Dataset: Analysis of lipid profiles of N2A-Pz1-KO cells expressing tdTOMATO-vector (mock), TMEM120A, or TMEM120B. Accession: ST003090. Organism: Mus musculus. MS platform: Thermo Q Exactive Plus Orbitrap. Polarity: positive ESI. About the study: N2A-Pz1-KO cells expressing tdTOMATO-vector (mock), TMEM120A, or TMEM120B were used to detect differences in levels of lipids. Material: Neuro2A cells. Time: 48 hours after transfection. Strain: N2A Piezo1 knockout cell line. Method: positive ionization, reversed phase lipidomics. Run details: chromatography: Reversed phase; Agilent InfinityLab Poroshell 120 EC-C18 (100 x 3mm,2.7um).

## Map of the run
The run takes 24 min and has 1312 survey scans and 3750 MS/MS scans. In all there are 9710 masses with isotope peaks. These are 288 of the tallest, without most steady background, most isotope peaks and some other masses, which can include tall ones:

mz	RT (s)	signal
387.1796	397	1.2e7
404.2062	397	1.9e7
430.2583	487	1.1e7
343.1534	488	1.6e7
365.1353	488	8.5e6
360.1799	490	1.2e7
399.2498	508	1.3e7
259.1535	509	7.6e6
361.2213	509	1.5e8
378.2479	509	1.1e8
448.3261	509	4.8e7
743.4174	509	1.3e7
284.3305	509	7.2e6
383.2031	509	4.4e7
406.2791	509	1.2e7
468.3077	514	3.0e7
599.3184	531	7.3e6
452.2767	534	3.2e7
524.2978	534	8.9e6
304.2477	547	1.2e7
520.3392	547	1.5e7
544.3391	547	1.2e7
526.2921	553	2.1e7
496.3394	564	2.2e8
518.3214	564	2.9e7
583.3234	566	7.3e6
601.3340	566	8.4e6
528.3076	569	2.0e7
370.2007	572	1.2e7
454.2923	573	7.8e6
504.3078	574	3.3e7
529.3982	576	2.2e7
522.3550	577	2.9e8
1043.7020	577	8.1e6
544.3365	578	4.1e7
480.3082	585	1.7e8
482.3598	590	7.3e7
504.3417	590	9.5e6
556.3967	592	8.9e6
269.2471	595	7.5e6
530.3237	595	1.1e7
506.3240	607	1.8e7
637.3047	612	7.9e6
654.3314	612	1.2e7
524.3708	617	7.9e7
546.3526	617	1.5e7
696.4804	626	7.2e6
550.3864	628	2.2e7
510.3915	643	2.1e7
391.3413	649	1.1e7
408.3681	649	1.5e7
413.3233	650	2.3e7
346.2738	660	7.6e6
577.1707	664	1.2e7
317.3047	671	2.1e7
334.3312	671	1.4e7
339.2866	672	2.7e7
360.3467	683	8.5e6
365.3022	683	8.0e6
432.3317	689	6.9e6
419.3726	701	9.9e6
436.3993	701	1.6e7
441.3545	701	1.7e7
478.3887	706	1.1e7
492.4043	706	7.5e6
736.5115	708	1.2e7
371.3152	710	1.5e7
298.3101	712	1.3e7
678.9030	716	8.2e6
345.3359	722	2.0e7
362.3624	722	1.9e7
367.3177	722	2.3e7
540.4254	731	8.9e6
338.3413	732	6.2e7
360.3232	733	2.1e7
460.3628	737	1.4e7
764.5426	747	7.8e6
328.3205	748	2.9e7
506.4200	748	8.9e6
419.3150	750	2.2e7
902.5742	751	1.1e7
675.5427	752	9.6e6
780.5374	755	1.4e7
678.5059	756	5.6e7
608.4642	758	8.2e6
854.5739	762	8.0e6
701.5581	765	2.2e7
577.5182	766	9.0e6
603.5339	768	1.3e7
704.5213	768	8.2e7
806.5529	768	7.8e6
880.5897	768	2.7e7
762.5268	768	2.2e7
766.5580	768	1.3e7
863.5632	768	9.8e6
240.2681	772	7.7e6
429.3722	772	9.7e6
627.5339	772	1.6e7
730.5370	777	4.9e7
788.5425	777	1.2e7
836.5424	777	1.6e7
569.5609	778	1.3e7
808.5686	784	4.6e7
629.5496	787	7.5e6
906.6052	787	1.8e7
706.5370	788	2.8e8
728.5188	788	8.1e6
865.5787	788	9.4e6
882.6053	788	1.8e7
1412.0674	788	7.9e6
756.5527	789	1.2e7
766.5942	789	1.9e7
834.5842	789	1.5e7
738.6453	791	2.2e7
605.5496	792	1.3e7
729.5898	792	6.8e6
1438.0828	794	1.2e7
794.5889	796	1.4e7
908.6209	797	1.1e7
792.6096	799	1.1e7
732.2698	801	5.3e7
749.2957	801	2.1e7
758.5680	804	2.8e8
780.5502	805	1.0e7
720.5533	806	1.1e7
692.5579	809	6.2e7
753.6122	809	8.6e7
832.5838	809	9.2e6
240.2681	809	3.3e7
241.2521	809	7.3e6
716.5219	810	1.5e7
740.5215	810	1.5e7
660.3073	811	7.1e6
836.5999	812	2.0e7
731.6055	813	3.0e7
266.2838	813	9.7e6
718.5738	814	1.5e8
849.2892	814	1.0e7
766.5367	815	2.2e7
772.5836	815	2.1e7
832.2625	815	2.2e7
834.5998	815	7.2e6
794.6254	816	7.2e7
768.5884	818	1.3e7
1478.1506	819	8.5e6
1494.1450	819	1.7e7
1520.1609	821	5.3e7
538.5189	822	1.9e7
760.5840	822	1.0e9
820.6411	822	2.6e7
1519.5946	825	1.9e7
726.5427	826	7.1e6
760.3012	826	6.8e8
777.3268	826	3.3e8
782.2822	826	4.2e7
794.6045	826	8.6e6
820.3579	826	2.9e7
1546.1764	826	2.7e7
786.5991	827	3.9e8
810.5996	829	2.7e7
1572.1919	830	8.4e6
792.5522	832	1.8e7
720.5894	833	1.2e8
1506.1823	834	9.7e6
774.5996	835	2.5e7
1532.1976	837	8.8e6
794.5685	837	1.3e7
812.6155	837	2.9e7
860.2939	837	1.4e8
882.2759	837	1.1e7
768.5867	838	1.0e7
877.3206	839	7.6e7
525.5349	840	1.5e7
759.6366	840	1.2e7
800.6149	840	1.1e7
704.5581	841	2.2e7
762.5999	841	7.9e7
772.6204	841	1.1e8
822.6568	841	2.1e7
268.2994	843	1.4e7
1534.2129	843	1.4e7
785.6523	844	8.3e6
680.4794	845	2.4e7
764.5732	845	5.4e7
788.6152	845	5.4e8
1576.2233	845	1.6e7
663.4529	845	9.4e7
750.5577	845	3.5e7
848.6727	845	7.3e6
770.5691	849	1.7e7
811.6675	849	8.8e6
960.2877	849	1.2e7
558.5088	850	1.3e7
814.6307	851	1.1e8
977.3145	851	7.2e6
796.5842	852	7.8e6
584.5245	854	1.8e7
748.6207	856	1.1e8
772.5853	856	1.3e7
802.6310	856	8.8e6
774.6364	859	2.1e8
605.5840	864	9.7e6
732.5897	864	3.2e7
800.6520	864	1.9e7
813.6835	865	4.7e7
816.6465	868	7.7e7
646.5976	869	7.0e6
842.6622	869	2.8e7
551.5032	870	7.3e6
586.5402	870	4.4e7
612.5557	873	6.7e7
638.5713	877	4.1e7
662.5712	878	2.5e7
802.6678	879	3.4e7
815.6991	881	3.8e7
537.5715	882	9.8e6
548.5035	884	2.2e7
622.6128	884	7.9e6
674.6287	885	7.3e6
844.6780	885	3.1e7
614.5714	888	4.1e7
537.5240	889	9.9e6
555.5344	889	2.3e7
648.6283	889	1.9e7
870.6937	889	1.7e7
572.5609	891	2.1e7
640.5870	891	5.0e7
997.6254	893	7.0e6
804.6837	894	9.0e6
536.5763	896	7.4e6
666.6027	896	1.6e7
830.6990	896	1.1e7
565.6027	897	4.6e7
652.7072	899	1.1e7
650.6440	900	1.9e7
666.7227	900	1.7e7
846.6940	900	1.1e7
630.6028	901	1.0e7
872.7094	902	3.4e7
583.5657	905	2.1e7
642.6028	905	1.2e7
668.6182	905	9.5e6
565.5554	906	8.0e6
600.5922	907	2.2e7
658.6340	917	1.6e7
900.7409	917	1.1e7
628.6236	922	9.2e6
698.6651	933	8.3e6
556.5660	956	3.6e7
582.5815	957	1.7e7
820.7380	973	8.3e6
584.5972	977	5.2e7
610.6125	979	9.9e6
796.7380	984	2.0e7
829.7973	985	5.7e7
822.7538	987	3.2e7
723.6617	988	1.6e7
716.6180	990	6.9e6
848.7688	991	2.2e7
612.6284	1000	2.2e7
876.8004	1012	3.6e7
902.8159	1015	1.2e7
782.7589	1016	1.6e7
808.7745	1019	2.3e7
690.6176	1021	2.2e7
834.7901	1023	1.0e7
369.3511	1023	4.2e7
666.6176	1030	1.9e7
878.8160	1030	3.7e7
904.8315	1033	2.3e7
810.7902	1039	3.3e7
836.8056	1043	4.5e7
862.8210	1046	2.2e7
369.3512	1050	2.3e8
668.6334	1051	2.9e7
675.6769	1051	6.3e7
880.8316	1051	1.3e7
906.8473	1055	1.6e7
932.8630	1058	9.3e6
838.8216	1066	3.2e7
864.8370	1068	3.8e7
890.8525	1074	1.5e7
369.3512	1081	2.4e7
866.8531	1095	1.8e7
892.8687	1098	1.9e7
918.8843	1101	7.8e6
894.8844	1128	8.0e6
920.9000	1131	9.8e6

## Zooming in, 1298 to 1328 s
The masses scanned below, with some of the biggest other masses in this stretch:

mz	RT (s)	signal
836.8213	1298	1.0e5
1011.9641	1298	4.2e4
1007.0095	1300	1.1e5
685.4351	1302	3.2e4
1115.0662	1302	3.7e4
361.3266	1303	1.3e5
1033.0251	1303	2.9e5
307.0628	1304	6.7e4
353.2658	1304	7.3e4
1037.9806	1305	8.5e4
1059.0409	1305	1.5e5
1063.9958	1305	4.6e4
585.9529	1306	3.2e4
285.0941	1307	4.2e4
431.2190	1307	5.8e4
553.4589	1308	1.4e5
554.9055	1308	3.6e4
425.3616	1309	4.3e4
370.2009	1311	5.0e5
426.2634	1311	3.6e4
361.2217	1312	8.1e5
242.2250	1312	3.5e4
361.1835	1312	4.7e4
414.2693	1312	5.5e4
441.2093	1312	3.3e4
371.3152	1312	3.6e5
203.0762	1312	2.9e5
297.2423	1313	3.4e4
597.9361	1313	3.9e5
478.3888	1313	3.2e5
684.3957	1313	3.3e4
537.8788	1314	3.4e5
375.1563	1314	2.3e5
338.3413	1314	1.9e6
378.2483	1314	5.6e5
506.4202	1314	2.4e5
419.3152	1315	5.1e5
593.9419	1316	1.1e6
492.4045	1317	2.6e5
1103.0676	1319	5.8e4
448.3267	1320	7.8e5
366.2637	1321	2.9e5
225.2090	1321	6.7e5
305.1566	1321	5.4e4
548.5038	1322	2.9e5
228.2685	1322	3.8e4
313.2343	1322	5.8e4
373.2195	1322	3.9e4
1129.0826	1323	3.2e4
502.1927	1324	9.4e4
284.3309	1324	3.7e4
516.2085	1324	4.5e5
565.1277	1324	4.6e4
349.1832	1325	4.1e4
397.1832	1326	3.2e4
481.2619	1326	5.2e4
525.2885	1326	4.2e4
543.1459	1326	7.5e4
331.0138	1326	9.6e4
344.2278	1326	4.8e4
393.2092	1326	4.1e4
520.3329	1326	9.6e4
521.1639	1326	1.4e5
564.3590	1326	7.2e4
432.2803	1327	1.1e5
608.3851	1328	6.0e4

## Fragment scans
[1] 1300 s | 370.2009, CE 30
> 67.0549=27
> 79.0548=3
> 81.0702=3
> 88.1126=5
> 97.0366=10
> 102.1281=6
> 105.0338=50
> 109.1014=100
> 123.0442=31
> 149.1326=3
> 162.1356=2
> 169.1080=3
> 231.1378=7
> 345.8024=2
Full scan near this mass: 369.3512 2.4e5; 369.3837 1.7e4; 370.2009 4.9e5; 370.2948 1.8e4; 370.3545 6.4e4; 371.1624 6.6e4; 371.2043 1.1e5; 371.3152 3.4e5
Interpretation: Ion formula C22H28NO4+; adduct and structure open. Class: Benzene and substituted derivatives.
Peak formulas, by exact mass:
m/z 67.0549 C5H7+
m/z 105.0338 C7H5O+
m/z 109.1014 C8H13+
m/z 123.0442 C7H7O2+
m/z 231.1378 C15H19O2+ (loss of C7H9NO2)

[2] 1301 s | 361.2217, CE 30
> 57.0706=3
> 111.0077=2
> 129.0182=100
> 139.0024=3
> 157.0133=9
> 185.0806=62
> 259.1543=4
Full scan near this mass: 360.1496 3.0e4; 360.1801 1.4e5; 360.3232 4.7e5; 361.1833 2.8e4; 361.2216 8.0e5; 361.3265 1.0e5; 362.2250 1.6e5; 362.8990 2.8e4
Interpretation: Putatively Tributyl citrate (C18H32O7, [M+H]+): CCCCOC(=O)CC(O)(CC(=O)OCCCC)C(=O)OCCCC. (Carboxylic acids and derivatives).
Peak formulas, by exact mass:
m/z 57.0706 C4H9+ (*CCCC)
m/z 111.0077 C5H3O3+
m/z 129.0182 C5H5O4+
m/z 157.0133 C6H5O5+
m/z 185.0806 C9H13O4+ (loss of C9H20O3)

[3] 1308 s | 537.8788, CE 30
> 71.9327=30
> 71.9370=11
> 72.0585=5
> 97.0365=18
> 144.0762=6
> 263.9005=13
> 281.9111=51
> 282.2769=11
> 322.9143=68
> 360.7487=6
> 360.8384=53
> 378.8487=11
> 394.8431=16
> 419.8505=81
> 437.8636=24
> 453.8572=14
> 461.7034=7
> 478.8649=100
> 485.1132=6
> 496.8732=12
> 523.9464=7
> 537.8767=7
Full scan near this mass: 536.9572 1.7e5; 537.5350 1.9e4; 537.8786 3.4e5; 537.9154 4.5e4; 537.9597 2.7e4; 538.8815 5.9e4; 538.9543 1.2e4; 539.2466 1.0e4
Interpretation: Likely inorganic or metal-containing ion.

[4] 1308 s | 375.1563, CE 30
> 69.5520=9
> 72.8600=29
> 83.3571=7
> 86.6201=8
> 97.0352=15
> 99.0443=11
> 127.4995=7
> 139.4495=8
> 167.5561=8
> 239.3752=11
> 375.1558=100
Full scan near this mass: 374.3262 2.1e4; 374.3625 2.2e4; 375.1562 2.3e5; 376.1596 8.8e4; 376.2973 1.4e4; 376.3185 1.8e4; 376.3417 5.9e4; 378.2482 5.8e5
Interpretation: Ion formula C22H24NaO4+; adduct and structure open. Another ion of the same compound would help confirm this.

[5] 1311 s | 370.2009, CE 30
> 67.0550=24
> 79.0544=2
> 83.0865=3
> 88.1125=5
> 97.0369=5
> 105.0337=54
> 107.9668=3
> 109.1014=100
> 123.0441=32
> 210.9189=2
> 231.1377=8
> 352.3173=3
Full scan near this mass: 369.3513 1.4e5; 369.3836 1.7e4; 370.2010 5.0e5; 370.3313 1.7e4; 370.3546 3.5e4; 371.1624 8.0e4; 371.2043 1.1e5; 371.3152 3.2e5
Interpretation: Ion formula C22H28NO4+; adduct and structure open. Class: Benzene and substituted derivatives.
Peak formulas, by exact mass:
m/z 67.0550 C5H7+
m/z 105.0337 C7H5O+
m/z 109.1014 C8H13+
m/z 123.0441 C7H7O2+
m/z 231.1377 C15H19O2+ (loss of C7H9NO2)

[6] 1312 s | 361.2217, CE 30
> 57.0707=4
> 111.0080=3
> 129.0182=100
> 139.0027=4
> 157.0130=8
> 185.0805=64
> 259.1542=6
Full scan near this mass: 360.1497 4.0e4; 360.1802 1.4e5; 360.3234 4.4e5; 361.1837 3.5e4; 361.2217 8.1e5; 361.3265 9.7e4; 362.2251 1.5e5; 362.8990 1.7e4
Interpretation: Neutral formula C18H32O7 ([M+H]+); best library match Tributyl citrate, SMILES CCCCOC(=O)CC(O)(CC(=O)OCCCC)C(=O)OCCCC. Class: Organic acids and derivatives > Carboxylic acids and derivatives.
Peak formulas, by exact mass:
m/z 57.0707 C4H9+ (*CCCC)
m/z 111.0080 C5H3O3+
m/z 129.0182 C5H5O4+
m/z 157.0130 C6H5O5+
m/z 185.0805 C9H13O4+ (loss of C9H20O3)

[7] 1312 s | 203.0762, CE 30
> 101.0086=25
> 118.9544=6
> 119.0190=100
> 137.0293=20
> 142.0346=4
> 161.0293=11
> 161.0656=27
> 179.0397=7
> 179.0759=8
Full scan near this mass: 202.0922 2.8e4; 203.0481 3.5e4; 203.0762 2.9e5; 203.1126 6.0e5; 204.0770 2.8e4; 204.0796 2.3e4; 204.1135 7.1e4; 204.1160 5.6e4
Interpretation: Reads as magnesium adduct ion (MgC7H15O5+). The spectrum may be mixed.

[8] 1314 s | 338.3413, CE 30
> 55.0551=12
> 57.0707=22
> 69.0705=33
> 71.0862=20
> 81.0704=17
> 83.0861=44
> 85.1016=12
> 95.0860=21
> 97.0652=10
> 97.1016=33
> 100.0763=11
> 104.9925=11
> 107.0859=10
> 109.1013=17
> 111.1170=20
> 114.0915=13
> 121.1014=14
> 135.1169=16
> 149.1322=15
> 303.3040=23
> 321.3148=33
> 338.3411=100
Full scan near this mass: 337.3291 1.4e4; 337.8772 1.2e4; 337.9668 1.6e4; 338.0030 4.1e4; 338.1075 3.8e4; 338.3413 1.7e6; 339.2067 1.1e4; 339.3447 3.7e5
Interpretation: Likely the lipid FA 22:1 amide (C22H43NO, [M+H]+).
Peak formulas, by exact mass:
m/z 55.0551 C4H7+
m/z 57.0707 C4H9+
m/z 69.0705 C5H9+
m/z 71.0862 C5H11+
m/z 81.0704 C6H9+
m/z 83.0861 C6H11+
m/z 85.1016 C6H13+
m/z 95.0860 C7H11+
m/z 97.0652 C6H9O+
m/z 97.1016 C7H13+
m/z 100.0763 C5H10NO+
m/z 107.0859 C8H11+
m/z 109.1013 C8H13+
m/z 111.1170 C8H15+
m/z 114.0915 C6H12NO+
m/z 121.1014 C9H13+
m/z 135.1169 C10H15+
m/z 149.1322 C11H17+
m/z 338.3411 precursor

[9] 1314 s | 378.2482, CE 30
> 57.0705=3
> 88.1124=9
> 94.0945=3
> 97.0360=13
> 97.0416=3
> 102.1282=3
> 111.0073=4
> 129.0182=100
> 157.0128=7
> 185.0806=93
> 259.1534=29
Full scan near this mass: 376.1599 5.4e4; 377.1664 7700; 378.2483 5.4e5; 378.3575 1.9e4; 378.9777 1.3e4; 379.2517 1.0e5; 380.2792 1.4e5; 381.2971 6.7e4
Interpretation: [M+NH4]+ of C18H32O7; probably Tributyl citrate, CCCCOC(=O)CC(O)(CC(=O)OCCCC)C(=O)OCCCC or a near isomer. Class: Carboxylic acids and derivatives.
Peak formulas, by exact mass:
m/z 111.0073 C5H3O3+
m/z 129.0182 C5H5O4+
m/z 157.0128 C6H5O5+
m/z 185.0806 C9H13O4+
Chance of each structure for C18H32O7 [M+NH4]+:
Tributyl citrate, CCCCOC(=O)CC(O)(CC(=O)OCCCC)C(=O)OCCCC, p=0.40
tris(2-methylpropyl) 2-hydroxypropane-1,2,3-tricarboxylate, CC(C)COC(=O)CC(O)(CC(=O)OCC(C)C)C(=O)OCC(C)C, p=0.04
none of these, p=0.56

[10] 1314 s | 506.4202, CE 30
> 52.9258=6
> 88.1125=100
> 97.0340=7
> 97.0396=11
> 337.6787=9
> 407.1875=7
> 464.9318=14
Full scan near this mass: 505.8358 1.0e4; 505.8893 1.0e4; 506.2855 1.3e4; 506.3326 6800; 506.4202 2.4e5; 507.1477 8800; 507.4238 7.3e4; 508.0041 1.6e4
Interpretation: Small ions: 88.1125 C5H14N+. Tentative formulas, best first: C31H56NO4+, score 0.53. If right, neutral C31H55NO4, [M+H]+.

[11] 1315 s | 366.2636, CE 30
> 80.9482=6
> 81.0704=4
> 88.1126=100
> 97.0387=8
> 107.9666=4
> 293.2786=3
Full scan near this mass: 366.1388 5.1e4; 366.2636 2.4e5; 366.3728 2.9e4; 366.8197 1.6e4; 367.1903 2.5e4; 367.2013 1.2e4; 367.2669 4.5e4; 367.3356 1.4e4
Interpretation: Ion formula C21H36NO4+; adduct and structure open. A better scan would help confirm this.
Peak formulas, by exact mass:
m/z 81.0704 C6H9+
m/z 88.1126 C5H14N+

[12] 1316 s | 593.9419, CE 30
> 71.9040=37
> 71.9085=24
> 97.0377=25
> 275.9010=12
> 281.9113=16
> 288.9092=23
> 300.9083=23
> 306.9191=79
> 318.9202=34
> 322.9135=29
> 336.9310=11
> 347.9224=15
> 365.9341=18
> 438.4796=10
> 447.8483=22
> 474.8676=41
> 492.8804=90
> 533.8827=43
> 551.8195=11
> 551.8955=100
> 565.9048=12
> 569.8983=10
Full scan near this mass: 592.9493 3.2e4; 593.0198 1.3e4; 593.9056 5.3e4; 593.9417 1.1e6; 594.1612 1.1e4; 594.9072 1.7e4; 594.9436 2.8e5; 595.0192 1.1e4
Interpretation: Likely inorganic or metal-containing ion.

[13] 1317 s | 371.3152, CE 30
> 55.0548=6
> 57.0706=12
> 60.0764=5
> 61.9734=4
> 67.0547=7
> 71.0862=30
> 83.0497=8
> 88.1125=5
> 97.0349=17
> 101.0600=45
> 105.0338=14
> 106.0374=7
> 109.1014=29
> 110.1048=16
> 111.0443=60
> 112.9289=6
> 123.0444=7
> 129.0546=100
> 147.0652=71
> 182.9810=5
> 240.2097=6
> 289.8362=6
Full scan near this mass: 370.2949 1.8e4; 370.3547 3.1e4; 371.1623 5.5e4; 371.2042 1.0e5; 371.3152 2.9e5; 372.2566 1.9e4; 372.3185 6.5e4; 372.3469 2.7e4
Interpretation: Formula C22H42O4, ion [M+H]+. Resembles Di(2-ethylhexyl) adipate (C(C)C(CCCC)COC(=O)CCCCC(=O)OCC(CC)CCCC) but not peak for peak; possibly an isomer. Compound class: Lipids and lipid-like molecules > Fatty Acyls.
Peak formulas, by exact mass:
m/z 55.0548 C4H7+
m/z 57.0706 C4H9+
m/z 71.0862 C5H11+
m/z 83.0497 C5H7O+
m/z 101.0600 C5H9O2+
m/z 111.0443 C6H7O2+
m/z 129.0546 C6H9O3+
m/z 147.0652 C6H11O4+

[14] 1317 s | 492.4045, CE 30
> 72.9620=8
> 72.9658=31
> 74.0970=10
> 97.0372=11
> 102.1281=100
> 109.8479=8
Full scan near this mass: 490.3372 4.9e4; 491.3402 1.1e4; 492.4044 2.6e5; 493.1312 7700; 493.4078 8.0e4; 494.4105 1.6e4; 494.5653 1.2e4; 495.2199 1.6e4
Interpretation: Tentative composition C30H54NO4+. A better scan would help confirm this.

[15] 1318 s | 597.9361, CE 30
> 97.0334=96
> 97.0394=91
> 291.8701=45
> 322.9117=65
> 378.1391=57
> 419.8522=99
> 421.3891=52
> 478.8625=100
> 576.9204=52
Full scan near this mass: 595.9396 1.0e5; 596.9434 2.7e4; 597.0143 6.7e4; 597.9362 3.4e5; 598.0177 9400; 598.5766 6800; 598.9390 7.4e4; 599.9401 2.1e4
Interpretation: Likely inorganic or metal-containing ion. A better scan would help confirm this.

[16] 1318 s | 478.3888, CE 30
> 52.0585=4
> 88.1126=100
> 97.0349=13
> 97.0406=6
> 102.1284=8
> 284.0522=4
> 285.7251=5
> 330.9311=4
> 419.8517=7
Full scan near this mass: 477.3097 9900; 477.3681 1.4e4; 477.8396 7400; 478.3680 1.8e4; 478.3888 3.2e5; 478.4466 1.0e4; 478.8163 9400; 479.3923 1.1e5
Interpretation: Tentative formulas, best first: C29H52NO4+, score 0.81. If right, neutral C29H51NO4, [M+H]+. Assuming C29H52NO4+: fragments: 102.1284 C6H16N+, 88.1126 C5H14N+.

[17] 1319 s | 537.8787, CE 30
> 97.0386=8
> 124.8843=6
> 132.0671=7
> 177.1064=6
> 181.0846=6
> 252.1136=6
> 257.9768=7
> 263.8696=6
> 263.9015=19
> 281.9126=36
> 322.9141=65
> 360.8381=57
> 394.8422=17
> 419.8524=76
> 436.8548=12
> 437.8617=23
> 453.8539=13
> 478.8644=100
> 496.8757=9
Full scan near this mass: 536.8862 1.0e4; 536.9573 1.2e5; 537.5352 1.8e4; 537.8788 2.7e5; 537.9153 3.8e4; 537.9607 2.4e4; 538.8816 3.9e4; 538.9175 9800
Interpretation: Likely inorganic or metal-containing ion.

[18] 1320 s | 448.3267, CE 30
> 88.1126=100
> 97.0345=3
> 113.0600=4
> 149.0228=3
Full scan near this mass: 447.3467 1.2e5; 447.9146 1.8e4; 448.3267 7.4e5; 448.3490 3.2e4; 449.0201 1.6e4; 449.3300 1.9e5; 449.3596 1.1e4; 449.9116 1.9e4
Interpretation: Small ions: 88.1126 C5H14N+. Tentative formulas, best first: C23H46NO7+, score 0.68.

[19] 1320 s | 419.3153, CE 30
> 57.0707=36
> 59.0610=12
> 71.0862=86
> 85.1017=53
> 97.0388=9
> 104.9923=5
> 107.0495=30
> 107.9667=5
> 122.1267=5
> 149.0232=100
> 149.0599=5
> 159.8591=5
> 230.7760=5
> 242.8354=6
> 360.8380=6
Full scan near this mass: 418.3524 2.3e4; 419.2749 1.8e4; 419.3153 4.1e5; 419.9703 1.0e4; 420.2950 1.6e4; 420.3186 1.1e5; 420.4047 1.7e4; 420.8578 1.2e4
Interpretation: Tentative formulas, best first: C26H43O4+, score 0.93. If right, neutral C26H42O4, [M+H]+. Assuming C26H43O4+: fragments: 149.0599 C9H9O2+, 149.0232 C8H5O3+, 107.0495 C7H7O+, 85.1017 C6H13+, 71.0862 C5H11+, 57.0707 C4H9+. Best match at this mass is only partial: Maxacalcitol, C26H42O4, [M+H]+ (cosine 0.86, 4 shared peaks).

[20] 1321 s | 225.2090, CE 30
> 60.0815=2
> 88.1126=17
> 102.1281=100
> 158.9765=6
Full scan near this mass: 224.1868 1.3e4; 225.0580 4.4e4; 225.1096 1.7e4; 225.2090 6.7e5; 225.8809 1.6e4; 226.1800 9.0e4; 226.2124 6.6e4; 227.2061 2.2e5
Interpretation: Small ions: 102.1281 C6H16N+, 88.1126 C5H14N+.

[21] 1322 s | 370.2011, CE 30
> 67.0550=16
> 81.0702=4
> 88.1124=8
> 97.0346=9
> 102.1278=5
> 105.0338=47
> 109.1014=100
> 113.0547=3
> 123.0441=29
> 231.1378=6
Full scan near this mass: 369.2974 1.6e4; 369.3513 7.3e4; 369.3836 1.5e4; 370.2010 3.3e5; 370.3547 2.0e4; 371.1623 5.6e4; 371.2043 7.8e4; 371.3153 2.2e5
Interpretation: Ion formula C22H28NO4+; adduct and structure open. Class: Benzene and substituted derivatives.
Peak formulas, by exact mass:
m/z 67.0550 C5H7+
m/z 81.0702 C6H9+
m/z 105.0338 C7H5O+
m/z 109.1014 C8H13+
m/z 123.0441 C7H7O2+
m/z 231.1378 C15H19O2+ (loss of C7H9NO2)

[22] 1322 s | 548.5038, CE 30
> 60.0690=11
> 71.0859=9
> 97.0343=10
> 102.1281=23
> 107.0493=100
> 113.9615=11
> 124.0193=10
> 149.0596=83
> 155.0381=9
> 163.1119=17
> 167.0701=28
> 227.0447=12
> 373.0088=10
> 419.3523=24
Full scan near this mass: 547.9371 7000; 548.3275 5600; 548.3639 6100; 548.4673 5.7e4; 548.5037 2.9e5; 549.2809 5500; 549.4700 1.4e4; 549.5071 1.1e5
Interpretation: Ion formula C35H66NO3+; adduct and structure open. Class: Fatty Acyls.
Peak formulas, by exact mass:
m/z 71.0859 C5H11+
m/z 107.0493 C7H7O+
m/z 149.0596 C9H9O2+
m/z 163.1119 C11H15O+
m/z 167.0701 C9H11O3+
m/z 419.3523 C27H47O3+ (loss of C8H19N)

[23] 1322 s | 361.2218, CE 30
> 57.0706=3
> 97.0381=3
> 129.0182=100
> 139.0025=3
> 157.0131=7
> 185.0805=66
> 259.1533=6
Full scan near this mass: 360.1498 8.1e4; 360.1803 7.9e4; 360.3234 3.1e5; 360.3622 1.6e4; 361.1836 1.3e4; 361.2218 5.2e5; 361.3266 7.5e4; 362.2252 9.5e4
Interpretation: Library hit: Tributyl citrate; C18H32O7; [M+H]+; C(CC)COC(=O)C(O)(CC(=O)OCCCC)CC(=O)OCCCC. Class: Carboxylic acids and derivatives.
Peak formulas, by exact mass:
m/z 57.0706 C4H9+ (*CCCC)
m/z 129.0182 C5H5O4+
m/z 157.0131 C6H5O5+
m/z 185.0805 C9H13O4+ (loss of C9H20O3)

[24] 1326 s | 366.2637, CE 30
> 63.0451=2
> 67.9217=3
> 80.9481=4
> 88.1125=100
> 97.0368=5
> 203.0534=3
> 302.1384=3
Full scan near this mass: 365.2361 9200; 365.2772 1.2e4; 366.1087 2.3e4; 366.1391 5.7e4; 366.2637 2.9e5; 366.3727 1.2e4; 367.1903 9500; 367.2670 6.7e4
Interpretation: Tentative composition C21H36NO4+.
Peak formulas, by exact mass:
m/z 88.1125 C5H14N+

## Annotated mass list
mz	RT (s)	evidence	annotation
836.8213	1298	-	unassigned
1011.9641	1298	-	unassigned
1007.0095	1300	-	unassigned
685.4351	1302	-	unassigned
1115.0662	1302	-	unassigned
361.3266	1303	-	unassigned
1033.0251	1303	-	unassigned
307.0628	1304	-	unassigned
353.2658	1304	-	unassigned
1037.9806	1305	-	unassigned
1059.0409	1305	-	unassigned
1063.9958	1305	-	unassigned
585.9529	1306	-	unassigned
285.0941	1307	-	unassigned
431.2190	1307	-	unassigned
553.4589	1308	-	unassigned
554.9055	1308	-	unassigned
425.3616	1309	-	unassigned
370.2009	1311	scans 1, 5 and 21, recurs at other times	C22H28NO4+ (perhaps background, or a peak's tail)
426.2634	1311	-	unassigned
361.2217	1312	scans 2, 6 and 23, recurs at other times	putatively Tributyl citrate, C18H32O7 [M+H]+, usually a lab contaminant (perhaps background, or a peak's tail)
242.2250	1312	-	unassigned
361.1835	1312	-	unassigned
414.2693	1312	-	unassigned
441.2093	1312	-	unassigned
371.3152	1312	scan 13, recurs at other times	tentatively Di(2-ethylhexyl) adipate or an isomer, C22H42O4 [M+H]+, usually a lab contaminant (perhaps background, or a peak's tail)
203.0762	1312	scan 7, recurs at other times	probably a magnesium adduct ion (perhaps background, or a peak's tail)
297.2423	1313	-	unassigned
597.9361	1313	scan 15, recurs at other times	probably an inorganic or metal-containing ion (perhaps background, or a peak's tail)
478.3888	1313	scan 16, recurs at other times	unassigned (perhaps background, or a peak's tail)
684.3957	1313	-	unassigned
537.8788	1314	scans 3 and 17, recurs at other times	probably an inorganic or metal-containing ion (perhaps background, or a peak's tail)
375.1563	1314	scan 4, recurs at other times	probably C22H24NaO4+ (perhaps background, or a peak's tail)
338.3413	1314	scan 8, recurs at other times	likely FA 22:1 amide, C22H43NO [M+H]+, usually a lab contaminant (perhaps background, or a peak's tail)
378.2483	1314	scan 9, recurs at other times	likely Tributyl citrate or an isomer, C18H32O7 [M+NH4]+, usually a lab contaminant (perhaps background, or a peak's tail)
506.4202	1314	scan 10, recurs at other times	unassigned (perhaps background, or a peak's tail)
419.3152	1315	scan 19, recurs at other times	unassigned (perhaps background, or a peak's tail)
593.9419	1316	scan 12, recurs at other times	probably an inorganic or metal-containing ion (perhaps background, or a peak's tail)
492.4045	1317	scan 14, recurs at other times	tentatively C30H54NO4+ (perhaps background, or a peak's tail)
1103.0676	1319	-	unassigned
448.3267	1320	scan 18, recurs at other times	unassigned (perhaps background, or a peak's tail)
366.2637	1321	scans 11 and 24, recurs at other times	probably C21H36NO4+ (perhaps background, or a peak's tail)
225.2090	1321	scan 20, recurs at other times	unassigned (perhaps background, or a peak's tail)
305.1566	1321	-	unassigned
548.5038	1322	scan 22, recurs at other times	C35H66NO3+ (perhaps background, or a peak's tail)
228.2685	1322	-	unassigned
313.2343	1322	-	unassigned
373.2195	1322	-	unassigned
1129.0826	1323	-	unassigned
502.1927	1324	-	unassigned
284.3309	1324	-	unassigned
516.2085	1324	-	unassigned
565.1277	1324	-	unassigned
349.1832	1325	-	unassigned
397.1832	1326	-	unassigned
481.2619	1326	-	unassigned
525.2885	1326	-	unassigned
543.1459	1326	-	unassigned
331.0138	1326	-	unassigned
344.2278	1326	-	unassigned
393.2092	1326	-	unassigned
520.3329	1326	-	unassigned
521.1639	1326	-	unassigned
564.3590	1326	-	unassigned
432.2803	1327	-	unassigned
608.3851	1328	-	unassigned